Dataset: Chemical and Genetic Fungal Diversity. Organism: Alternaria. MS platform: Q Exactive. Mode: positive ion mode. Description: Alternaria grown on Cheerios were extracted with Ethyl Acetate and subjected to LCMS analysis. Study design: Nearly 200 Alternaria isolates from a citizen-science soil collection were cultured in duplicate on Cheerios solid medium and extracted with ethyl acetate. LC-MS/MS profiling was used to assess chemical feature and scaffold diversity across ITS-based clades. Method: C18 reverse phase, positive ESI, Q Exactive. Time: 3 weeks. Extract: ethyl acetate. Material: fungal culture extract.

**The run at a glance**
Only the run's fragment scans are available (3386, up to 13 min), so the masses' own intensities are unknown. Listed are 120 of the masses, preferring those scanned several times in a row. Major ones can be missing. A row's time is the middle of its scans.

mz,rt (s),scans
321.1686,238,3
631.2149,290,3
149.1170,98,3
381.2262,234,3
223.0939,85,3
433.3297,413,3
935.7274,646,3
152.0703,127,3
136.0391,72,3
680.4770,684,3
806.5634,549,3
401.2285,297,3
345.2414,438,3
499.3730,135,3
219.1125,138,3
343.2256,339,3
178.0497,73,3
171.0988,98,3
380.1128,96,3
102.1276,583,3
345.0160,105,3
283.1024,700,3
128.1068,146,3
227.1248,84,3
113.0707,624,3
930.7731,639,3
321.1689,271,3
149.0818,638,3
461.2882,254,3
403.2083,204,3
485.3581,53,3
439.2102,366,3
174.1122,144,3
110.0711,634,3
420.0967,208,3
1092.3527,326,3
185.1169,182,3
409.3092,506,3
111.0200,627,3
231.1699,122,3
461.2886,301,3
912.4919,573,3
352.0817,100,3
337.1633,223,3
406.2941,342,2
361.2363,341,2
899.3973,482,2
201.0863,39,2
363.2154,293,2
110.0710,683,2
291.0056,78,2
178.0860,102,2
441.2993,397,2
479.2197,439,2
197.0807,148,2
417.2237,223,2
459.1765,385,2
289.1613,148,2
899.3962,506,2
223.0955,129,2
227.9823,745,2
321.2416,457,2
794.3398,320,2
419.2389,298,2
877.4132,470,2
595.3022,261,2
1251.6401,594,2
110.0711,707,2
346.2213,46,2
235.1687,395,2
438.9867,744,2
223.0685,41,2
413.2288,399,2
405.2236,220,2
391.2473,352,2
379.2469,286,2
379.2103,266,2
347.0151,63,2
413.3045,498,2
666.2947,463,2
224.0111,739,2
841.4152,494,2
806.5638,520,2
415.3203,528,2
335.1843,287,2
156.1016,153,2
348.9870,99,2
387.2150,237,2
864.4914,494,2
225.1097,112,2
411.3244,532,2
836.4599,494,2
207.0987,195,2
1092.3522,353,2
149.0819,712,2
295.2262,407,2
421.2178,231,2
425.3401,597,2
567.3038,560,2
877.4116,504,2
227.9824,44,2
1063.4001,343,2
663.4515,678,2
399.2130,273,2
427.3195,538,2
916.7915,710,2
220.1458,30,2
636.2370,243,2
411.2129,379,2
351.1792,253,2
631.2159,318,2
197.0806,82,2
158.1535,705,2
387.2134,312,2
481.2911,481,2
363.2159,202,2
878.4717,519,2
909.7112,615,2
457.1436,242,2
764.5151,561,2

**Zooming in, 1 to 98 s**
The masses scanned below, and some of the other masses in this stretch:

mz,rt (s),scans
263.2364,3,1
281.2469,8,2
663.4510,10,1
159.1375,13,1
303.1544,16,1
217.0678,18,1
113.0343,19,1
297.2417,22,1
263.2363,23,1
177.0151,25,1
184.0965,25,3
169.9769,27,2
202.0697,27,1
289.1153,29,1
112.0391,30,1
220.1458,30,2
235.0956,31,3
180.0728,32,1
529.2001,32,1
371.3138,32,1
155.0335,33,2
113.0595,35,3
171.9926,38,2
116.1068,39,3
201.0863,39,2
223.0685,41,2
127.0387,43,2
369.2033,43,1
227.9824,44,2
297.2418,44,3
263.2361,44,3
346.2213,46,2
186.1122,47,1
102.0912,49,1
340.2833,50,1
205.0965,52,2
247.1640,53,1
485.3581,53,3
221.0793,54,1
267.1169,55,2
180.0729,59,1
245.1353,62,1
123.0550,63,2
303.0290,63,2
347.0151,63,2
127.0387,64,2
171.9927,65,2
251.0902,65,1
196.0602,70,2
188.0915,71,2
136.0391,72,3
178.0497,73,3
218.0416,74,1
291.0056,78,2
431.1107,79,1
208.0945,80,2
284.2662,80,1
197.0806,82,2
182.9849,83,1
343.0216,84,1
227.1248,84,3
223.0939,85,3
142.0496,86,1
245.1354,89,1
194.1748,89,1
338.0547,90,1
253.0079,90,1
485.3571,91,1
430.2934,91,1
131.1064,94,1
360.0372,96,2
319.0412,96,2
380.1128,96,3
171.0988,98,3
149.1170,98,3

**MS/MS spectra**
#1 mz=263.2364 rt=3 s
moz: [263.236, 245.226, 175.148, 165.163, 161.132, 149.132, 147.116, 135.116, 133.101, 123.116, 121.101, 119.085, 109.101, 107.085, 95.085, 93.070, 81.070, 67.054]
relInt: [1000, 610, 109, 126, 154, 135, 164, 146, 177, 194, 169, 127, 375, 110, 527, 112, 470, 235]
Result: The ion is C18H31O+. Confidence 1.00.
Peaks:
67.054: C5H7+ (C13H24O lost)
81.070: C6H9+ (C12H22O lost)
93.070: C7H9+ (C11H22O lost)
95.085: C7H11+ (C11H20O lost)
107.085: C8H11+ (C10H20O lost)
109.101: C8H13+ (C10H18O lost)
119.085: C9H11+ (C9H20O lost)
121.101: C9H13+ (C9H18O lost)
123.116: C9H15+ (C9H16O lost)
133.101: C10H13+ (C8H18O lost)
135.116: C10H15+ (C8H16O lost)
147.116: C11H15+ (C7H16O lost)
149.132: C11H17+ (C7H14O lost)
161.132: C12H17+ (C6H14O lost)
165.163: C12H21+ (C6H10O lost)
175.148: C13H19+ (C5H12O lost)
245.226: C18H29+ (H2O lost)
263.236: C18H31O+ (precursor)

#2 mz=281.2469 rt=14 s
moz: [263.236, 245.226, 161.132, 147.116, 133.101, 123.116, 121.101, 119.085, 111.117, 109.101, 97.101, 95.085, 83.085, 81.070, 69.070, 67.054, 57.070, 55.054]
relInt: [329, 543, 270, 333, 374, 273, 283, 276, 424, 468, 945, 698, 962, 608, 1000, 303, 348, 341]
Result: The ion is C18H33O2+. Confidence 1.00.
Peaks:
55.054: C4H7+
57.070: C4H9+
67.054: C5H7+
69.070: C5H9+
81.070: C6H9+
83.085: C6H11+ (C12H22O2 lost)
95.085: C7H11+ (C11H22O2 lost)
97.101: C7H13+ (C11H20O2 lost)
109.101: C8H13+ (C10H20O2 lost)
111.117: C8H15+ (C10H18O2 lost)
119.085: C9H11+
121.101: C9H13+ (C9H20O2 lost)
123.116: C9H15+ (C9H18O2 lost)
133.101: C10H13+
147.116: C11H15+
245.226: C18H29+ (2 H2O lost)
263.236: C18H31O+ (H2O lost)

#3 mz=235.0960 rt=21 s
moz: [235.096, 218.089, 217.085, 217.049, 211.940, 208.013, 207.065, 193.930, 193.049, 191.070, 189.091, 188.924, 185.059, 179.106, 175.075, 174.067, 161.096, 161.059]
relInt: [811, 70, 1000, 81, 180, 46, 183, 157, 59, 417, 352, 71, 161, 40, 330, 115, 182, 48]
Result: C13H15O4+; most likely C13H14O4 as [M+H]+. No structure assigned. Confidence 0.82.
Peaks:
161.059: C10H9O2+ (C3H6O2 lost)
161.096: C11H13O+ (C2H2O3 lost)
174.067: C11H10O2+•
175.075: C11H11O2+ (C2H4O2 lost)
179.106: C11H15O2+ (C2O2 lost)
185.059: C12H9O2+
189.091: C12H13O2+ (CH2O2 lost)
191.070: C11H11O3+ (C2H4O lost)
193.049: C10H9O4+ (C3H6 lost)
207.065: C11H11O4+ (C2H4 lost)
217.085: C13H13O3+ (H2O lost)
235.096: C13H15O4+ (precursor)

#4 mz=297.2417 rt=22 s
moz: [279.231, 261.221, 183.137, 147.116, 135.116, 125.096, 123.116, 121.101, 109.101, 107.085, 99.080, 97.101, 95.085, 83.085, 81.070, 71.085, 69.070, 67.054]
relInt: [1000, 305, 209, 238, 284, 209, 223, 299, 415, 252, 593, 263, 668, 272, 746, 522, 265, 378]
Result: The ion is C18H33O3+. Confidence 1.00.
Peaks:
67.054: C5H7+
69.070: C5H9+
71.085: C5H11+
81.070: C6H9+
83.085: C6H11+
95.085: C7H11+
97.101: C7H13+
99.080: C6H11O+ (C12H22O2 lost)
107.085: C8H11+ (C10H22O3 lost)
109.101: C8H13+ (C10H20O3 lost)
121.101: C9H13+ (C9H20O3 lost)
123.116: C9H15+ (C9H18O3 lost)
125.096: C8H13O+ (C10H20O2 lost)
135.116: C10H15+ (C8H18O3 lost)
147.116: C11H15+
183.137: C11H19O2+ (C7H14O lost)
261.221: C18H29O+ (2 H2O lost)
279.231: C18H31O2+ (H2O lost)

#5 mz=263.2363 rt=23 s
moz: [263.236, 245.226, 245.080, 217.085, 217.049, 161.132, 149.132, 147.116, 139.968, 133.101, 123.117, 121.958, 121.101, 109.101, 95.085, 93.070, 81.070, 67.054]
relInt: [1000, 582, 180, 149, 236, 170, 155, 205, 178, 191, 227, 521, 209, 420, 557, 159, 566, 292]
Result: The ion is C18H31O+. Confidence 1.00.
Peaks:
67.054: C5H7+ (C13H24O lost)
81.070: C6H9+ (C12H22O lost)
93.070: C7H9+ (C11H22O lost)
95.085: C7H11+ (C11H20O lost)
109.101: C8H13+ (C10H18O lost)
121.101: C9H13+ (C9H18O lost)
123.117: C9H15+ (C9H16O lost)
133.101: C10H13+ (C8H18O lost)
147.116: C11H15+ (C7H16O lost)
149.132: C11H17+ (C7H14O lost)
161.132: C12H17+ (C6H14O lost)
245.226: C18H29+ (H2O lost)
263.236: C18H31O+ (precursor)

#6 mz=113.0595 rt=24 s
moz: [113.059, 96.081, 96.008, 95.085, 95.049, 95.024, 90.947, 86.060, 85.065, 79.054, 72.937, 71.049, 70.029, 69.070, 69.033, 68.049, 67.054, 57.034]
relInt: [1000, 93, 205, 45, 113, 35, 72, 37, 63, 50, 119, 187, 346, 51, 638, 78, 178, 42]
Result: The ion is C6H9O2+. Confidence 1.00.
Peaks:
57.034: C3H5O+ (C3H4O lost)
67.054: C5H7+ (CH2O2 lost)
69.033: C4H5O+ (C2H4O lost)
69.070: C5H9+ (CO2 lost)
71.049: C4H7O+ (C2H2O lost)
85.065: C5H9O+ (CO lost)
95.049: C6H7O+ (H2O lost)
113.059: C6H9O2+ (precursor)
Structure candidates for C6H10O3 [M+H-H2O]+, most likely first:
14% (Hydroxyethyl)methacrylate, C=C(C)C(=O)OCCO
86% not listed

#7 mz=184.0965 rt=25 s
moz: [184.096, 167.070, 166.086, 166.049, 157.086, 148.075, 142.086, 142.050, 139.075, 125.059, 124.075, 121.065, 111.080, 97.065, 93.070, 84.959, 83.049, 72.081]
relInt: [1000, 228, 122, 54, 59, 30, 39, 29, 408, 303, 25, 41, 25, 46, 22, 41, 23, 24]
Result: C9H14NO3+; most likely C9H13NO3 as [M+H]+. No structure assigned. Confidence 0.91.
Peaks:
72.081: C4H10N+ (C5H4O3 lost)
83.049: C5H7O+ (C4H7NO2 lost)
93.070: C7H9+ (C2H5NO3 lost)
97.065: C6H9O+ (C3H5NO2 lost)
111.080: C7H11O+ (C2H3NO2 lost)
121.065: C8H9O+ (CH5NO2 lost)
124.075: C7H10NO+ (C2H4O2 lost)
125.059: C7H9O2+ (C2H5NO lost)
139.075: C8H11O2+ (CH3NO lost)
142.050: C6H8NO3+ (C3H6 lost)
142.086: C7H12NO2+ (C2H2O lost)
148.075: C9H10NO+ (2 H2O lost)
157.086: C8H13O3+ (HCN lost)
166.086: C9H12NO2+ (H2O lost)
167.070: C9H11O3+ (NH3 lost)
184.096: C9H14NO3+ (precursor)
Structure candidates for C9H13NO3 [M+H]+, most likely first:
15% 3-Aipta, CC(=O)C1=C(O)C(C(C)C)NC1=O
85% not listed

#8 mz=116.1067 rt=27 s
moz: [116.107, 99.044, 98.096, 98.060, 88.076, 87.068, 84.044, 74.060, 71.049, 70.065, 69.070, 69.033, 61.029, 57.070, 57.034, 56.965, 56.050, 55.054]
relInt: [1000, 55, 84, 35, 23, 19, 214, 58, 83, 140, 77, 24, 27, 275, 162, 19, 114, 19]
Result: The ion is C6H14NO+. May be an in-source fragment. Confidence 1.00.
Peaks:
55.054: C4H7+ (C2H7NO lost)
56.050: C3H6N+ (C3H8O lost)
57.034: C3H5O+ (C3H9N lost)
57.070: C4H9+ (C2H5NO lost)
69.070: C5H9+ (CH5NO lost)
70.065: C4H8N+ (C2H6O lost)
71.049: C4H7O+ (C2H7N lost)
74.060: C3H8NO+ (C3H6 lost)
88.076: C4H10NO+ (C2H4 lost)
98.096: C6H12N+ (H2O lost)
116.107: C6H14NO+ (precursor)

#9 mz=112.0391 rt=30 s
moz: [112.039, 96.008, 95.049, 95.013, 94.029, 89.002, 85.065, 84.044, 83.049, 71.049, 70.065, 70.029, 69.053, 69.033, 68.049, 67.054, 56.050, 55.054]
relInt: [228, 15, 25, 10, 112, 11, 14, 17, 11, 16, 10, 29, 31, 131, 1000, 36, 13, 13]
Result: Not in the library, but it fragments like 3-Furoic acid (O=C(O)c1ccoc1) offset by -0.9840 = +HN -O. That gives C5H5NO2 ([M+H]+). Likely change: O replaced by NH (such as acid to amide). The formula is firmer than the structure.
Peaks:
56.050: C3H6N+ (C2O2 lost)
68.049: C4H6N+ (CO2 lost)
69.033: C4H5O+ (HNCO lost)
70.029: C3H4NO+ (C2H2O lost)
94.029: C5H4NO+ (H2O lost)
95.013: C5H3O2+ (NH3 lost)
112.039: C5H6NO2+ (precursor)

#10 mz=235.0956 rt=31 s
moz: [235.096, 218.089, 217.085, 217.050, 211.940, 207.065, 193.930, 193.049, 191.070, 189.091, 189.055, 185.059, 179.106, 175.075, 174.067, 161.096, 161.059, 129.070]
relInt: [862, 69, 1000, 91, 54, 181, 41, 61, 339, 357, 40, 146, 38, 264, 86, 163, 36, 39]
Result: C13H15O4+; most likely C13H14O4 as [M+H]+. No structure assigned. Confidence 0.83.
Peaks:
161.096: C11H13O+ (C2H2O3 lost)
175.075: C11H11O2+ (C2H4O2 lost)
185.059: C12H9O2+
189.055: C11H9O3+ (C2H6O lost)
189.091: C12H13O2+ (CH2O2 lost)
191.070: C11H11O3+ (C2H4O lost)
193.049: C10H9O4+ (C3H6 lost)
207.065: C11H11O4+ (C2H4 lost)
217.085: C13H13O3+ (H2O lost)
235.096: C13H15O4+ (precursor)

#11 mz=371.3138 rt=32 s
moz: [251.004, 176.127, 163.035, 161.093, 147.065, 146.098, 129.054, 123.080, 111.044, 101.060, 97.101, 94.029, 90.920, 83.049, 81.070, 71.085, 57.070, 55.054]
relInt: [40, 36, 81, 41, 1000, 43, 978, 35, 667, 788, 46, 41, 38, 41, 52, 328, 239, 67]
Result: Level 2: Di(2-ethylhexyl) adipate | C22H42O4 | [M+H]+ | CCCCC(CC)COC(=O)CCCCC(=O)OCC(CC)CCCC.
Peaks:
55.054: C4H7+
57.070: C4H9+ (*CCCC)
71.085: C5H11+
83.049: C5H7O+
101.060: C5H9O2+
111.044: C6H7O2+
129.054: C6H9O3+
147.065: C6H11O4+

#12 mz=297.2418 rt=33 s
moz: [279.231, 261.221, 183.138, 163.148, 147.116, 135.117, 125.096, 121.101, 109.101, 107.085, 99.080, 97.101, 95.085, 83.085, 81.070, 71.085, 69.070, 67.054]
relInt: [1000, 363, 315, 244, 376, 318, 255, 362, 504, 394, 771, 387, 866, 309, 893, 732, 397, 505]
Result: The ion is C18H33O3+. Confidence 1.00.
Peaks:
67.054: C5H7+
69.070: C5H9+
71.085: C5H11+
81.070: C6H9+
83.085: C6H11+
95.085: C7H11+
97.101: C7H13+
99.080: C6H11O+ (C12H22O2 lost)
107.085: C8H11+ (C10H22O3 lost)
109.101: C8H13+ (C10H20O3 lost)
121.101: C9H13+ (C9H20O3 lost)
125.096: C8H13O+ (C10H20O2 lost)
135.117: C10H15+ (C8H18O3 lost)
147.116: C11H15+
163.148: C12H19+ (C6H14O3 lost)
183.138: C11H19O2+ (C7H14O lost)
261.221: C18H29O+ (2 H2O lost)
279.231: C18H31O2+ (H2O lost)

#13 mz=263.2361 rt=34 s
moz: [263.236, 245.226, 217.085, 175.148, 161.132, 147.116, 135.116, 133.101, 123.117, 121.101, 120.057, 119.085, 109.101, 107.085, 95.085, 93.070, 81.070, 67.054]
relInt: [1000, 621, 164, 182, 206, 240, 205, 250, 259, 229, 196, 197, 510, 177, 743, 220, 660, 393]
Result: The ion is C18H31O+. Confidence 1.00.
Peaks:
67.054: C5H7+ (C13H24O lost)
81.070: C6H9+ (C12H22O lost)
93.070: C7H9+ (C11H22O lost)
95.085: C7H11+ (C11H20O lost)
107.085: C8H11+ (C10H20O lost)
109.101: C8H13+ (C10H18O lost)
119.085: C9H11+ (C9H20O lost)
121.101: C9H13+ (C9H18O lost)
123.117: C9H15+ (C9H16O lost)
133.101: C10H13+ (C8H18O lost)
135.116: C10H15+ (C8H16O lost)
147.116: C11H15+ (C7H16O lost)
161.132: C12H17+ (C6H14O lost)
175.148: C13H19+ (C5H12O lost)
245.226: C18H29+ (H2O lost)
263.236: C18H31O+ (precursor)

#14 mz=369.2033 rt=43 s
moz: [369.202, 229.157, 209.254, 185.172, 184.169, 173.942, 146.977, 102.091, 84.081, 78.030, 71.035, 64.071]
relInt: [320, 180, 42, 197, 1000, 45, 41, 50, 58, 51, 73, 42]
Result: Low-mass fragments fit 102.091 C5H12NO+, 84.081 C5H10N+. Formula: undetermined. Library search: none.

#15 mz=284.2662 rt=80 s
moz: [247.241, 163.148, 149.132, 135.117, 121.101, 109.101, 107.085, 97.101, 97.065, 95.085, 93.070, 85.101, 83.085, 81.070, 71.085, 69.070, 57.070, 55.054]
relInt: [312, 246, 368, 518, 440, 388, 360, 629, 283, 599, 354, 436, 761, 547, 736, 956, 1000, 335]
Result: Low-mass fragments fit 83.085 C6H11+, 81.070 C6H9+, 71.085 C5H11+, 69.070 C5H9+, 57.070 C4H9+, 55.054 C4H7+. Formula: undetermined. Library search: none.

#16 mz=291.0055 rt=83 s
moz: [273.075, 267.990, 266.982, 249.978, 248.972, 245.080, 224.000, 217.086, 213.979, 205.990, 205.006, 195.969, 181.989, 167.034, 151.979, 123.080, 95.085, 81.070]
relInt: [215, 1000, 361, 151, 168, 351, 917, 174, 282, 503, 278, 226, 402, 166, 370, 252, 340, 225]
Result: Reads as metal adduct ion. Confidence 0.57.

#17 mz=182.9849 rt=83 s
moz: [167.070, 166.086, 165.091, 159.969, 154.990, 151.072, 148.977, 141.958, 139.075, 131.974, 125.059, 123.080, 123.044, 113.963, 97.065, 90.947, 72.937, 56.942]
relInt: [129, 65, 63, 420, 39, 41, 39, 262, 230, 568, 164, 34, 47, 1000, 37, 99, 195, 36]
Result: Reads as inorganic or metal-containing ion. Confidence 0.80.

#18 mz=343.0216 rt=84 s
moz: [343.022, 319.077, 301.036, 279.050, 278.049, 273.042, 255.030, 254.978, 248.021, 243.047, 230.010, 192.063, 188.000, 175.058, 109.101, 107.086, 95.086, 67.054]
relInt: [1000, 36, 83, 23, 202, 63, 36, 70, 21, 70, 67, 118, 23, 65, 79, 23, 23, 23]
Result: Ion formula probably C12H14Cl2N2NaO4+. Another ion of the same compound would help confirm this.

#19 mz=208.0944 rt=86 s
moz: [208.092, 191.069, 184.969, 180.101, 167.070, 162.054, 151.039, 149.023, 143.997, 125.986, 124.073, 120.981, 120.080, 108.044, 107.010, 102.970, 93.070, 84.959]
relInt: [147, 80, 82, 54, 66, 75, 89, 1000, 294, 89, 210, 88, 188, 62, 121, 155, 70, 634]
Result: Ion formula probably C9H15NNaO3+. Another ion of the same compound would help confirm this. Some main peaks are unassigned, so the spectrum may be mixed.

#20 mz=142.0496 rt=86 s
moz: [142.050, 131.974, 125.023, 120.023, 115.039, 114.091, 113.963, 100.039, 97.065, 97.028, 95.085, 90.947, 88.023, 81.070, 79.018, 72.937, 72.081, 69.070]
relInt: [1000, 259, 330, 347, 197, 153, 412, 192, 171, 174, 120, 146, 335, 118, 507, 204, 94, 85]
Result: The ion is C6H8NO3+. A better scan would help confirm this.

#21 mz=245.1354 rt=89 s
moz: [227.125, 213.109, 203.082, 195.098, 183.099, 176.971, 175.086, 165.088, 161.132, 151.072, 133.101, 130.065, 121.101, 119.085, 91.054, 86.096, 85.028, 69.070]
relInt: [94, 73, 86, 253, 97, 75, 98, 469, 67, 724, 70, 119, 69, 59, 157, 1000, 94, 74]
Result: Ion formula probably C8H17N6O3+. Confidence 0.56.
Peaks:
85.028: C4H5O2+ (C4H12N6O lost)
86.096: C5H12N+ (C3H5N5O3 lost)
165.088: C6H9N6+
183.099: C6H11N6O+ (C2H6O2 lost)
195.098: C7H11N6O+
213.109: C7H13N6O2+ (CH4O lost)
227.125: C8H15N6O2+ (H2O lost)

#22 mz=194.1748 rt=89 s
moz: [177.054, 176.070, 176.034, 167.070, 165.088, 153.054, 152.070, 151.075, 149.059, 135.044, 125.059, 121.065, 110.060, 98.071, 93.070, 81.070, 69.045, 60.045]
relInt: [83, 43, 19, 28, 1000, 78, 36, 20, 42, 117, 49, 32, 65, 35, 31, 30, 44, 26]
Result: Formula: undetermined. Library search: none.

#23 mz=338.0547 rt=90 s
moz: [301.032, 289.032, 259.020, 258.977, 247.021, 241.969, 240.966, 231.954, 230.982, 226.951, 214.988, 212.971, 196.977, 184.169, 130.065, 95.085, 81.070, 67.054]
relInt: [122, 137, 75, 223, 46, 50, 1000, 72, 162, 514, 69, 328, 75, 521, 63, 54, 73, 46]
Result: Reads as inorganic or metal-containing ion. A better scan would help confirm this. Confidence 0.78.

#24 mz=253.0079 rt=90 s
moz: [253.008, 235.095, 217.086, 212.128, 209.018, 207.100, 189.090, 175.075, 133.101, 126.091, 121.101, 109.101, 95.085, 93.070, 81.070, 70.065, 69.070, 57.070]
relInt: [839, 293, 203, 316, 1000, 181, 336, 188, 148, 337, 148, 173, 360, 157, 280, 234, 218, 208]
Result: Neutral losses: CO2 to 209.018. Formula: undetermined. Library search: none.

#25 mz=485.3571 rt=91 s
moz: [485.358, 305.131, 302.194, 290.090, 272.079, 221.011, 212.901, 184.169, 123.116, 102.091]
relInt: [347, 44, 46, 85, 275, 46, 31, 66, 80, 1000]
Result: Tentatively CC1(C)CC(OC(=O)CCC(=O)OC2CC(C)(C)N(CCO)C(C)(C)C2)CC(C)(C)N1CCO (C26H48N2O6, [M+H]+). Confidence 0.69.
Peaks:
102.091: C5H12NO+
123.116: C9H15+
184.169: C11H22NO+
485.358: C26H49N2O6+ (precursor)
Structure candidates for C26H48N2O6 [M+H]+, most likely first:
69% CC1(C)CC(OC(=O)CCC(=O)OC2CC(C)(C)N(CCO)C(C)(C)C2)CC(C)(C)N1CCO
4% CCON1C(C)(C)CC(OC(=O)CCC(=O)OC2CC(C)(C)N(OCC)C(C)(C)C2)CC1(C)C
27% not listed

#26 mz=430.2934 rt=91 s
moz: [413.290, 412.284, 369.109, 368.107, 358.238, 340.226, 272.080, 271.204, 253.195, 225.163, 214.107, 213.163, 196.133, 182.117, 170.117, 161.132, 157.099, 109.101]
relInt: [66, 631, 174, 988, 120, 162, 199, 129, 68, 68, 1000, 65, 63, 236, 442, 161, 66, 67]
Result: Likely CCC(C)c1c(O)c(C(=O)C2C3C(C)CC(C)CC3C=CC2C2(C)OC2C)c(O)n1C or a close isomer (C26H39NO4, [M+H]+). Confidence 0.78.
Peaks:
109.101: C8H13+
161.132: C12H17+
170.117: C9H16NO2+
182.117: C10H16NO2+
196.133: C11H18NO2+
213.163: C16H21+
214.107: C10H16NO4+
225.163: C17H21+
253.195: C19H25+ (C7H15NO4 lost)
340.226: C22H30NO2+ (C4H10O2 lost)
358.238: C22H32NO3+ (C4H8O lost)
412.284: C26H38NO3+ (H2O lost)
Structure candidates for C26H39NO4 [M+H]+, most likely first:
49% CCC(C)c1c(O)c(C(=O)C2C3C(C)CC(C)CC3C=CC2C2(C)OC2C)c(O)n1C
10% C=C(C(C)O)C1C=CC2CC(C)CC(C)C2C1C(O)=C1C(=O)C(C(C)CC)N(C)C1=O
5% CC1=CC2CC(C)CC(C)C2C(C(=O)C2=C(O)C(C(C)C)N(C)C2=O)C1C1(C)OC1C
36% not listed

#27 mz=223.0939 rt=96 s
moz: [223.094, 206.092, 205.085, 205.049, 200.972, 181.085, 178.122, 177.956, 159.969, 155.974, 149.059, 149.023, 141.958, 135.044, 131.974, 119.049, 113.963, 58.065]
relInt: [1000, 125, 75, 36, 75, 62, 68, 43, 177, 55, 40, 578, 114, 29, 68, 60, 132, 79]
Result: Ion formula probably C10H16NaO4+. Another ion of the same compound would help confirm this.

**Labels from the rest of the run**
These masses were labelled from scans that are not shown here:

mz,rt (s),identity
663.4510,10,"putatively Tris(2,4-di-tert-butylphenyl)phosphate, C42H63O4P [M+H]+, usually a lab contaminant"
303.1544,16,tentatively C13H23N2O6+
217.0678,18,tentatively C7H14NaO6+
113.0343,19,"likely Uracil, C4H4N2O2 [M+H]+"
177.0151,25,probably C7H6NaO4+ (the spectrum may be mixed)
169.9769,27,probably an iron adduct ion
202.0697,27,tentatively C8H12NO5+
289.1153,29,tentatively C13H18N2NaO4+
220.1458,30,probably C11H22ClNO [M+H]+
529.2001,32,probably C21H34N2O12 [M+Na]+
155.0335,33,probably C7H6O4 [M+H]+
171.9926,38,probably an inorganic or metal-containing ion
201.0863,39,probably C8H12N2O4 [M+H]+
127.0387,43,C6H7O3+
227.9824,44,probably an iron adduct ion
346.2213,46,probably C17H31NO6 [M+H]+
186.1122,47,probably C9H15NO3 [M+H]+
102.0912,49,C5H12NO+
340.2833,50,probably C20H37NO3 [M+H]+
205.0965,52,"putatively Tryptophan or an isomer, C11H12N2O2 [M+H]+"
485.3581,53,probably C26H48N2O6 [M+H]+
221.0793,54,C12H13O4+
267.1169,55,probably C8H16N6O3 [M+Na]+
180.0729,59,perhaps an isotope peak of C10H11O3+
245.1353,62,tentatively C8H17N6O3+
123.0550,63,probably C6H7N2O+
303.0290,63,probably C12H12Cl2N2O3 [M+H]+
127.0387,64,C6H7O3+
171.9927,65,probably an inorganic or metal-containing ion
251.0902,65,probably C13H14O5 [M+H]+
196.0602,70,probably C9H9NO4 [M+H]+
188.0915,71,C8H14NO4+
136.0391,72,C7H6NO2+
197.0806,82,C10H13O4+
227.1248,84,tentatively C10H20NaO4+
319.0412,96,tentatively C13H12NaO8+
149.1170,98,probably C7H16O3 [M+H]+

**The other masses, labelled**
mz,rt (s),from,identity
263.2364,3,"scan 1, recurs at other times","C18H31O+ (perhaps background, or a peak's tail)"
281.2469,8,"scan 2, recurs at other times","C18H33O2+ (perhaps background, or a peak's tail)"
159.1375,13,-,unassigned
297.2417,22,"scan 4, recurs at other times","C18H33O3+ (perhaps background, or a peak's tail)"
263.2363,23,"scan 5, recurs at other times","C18H31O+ (perhaps background, or a peak's tail)"
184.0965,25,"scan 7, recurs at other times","probably C9H13NO3 [M+H]+ (perhaps background, or a peak's tail)"
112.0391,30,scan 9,probably C5H5NO2 [M+H]+
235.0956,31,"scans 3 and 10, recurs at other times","probably C13H14O4 [M+H]+ (perhaps background, or a peak's tail)"
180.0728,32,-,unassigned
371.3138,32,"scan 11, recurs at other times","putatively Di(2-ethylhexyl) adipate, C22H42O4 [M+H]+, usually a lab contaminant (perhaps background, or a peak's tail)"
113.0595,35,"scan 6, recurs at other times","C6H9O2+ (perhaps background, or a peak's tail)"
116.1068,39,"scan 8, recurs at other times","C6H14NO+ (perhaps background, or a peak's tail)"
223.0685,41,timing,probably [M+Na]+ of the molecule that gives 201.0863 (C8H12N2O4)
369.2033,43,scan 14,unassigned
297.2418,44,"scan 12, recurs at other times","C18H33O3+ (perhaps background, or a peak's tail)"
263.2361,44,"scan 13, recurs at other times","C18H31O+ (perhaps background, or a peak's tail)"
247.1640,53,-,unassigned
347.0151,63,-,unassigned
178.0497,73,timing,probably [M+H-H2O]+ of the molecule that gives 196.0602 (C9H9NO4)
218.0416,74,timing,probably [M+Na]+ of the molecule that gives 196.0602 (C9H9NO4)
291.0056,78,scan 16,probably a metal adduct ion
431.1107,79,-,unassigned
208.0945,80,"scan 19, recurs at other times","tentatively C9H15NNaO3+ (the spectrum may be mixed) (perhaps background, or a peak's tail)"
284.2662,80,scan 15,unassigned
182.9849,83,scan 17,probably an inorganic or metal-containing ion
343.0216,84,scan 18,tentatively C12H14Cl2N2NaO4+
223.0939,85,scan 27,tentatively C10H16NaO4+
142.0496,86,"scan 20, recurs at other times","probably C6H8NO3+ (perhaps background, or a peak's tail)"
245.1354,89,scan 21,tentatively C8H17N6O3+
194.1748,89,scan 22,unassigned
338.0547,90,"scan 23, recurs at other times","probably an inorganic or metal-containing ion (perhaps background, or a peak's tail)"
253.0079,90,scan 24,unassigned
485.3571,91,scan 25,"tentatively CC1(C)CC(OC(=O)CCC(=O)OC2CC(C)(C)N(CCO)C(C)(C)C2)CC(C)(C)N1CCO, C26H48N2O6 [M+H]+, usually a lab contaminant"
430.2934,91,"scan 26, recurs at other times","likely CCC(C)c1c(O)c(C(=O)C2C3C(C)CC(C)CC3C=CC2C2(C)OC2C)c(O)n1C or an isomer, C26H39NO4 [M+H]+ (perhaps background, or a peak's tail)"
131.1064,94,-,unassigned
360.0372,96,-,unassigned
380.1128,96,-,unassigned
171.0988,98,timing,probably [M+Na]+ of the molecule that gives 149.1170 (C7H16O3)

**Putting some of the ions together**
- At 39 s, 2 masses probably come from one molecule, C8H12N2O4: 201.0863 [M+H]+ and 223.0685 [M+Na]+.
- At 70 s, 3 masses probably come from one molecule, C9H9NO4: 196.0602 [M+H]+, 218.0416 [M+Na]+ and 178.0497 [M+H-H2O]+.
- At 98 s, 2 masses probably come from one molecule, C7H16O3: 149.1170 [M+H]+ and 171.0988 [M+Na]+.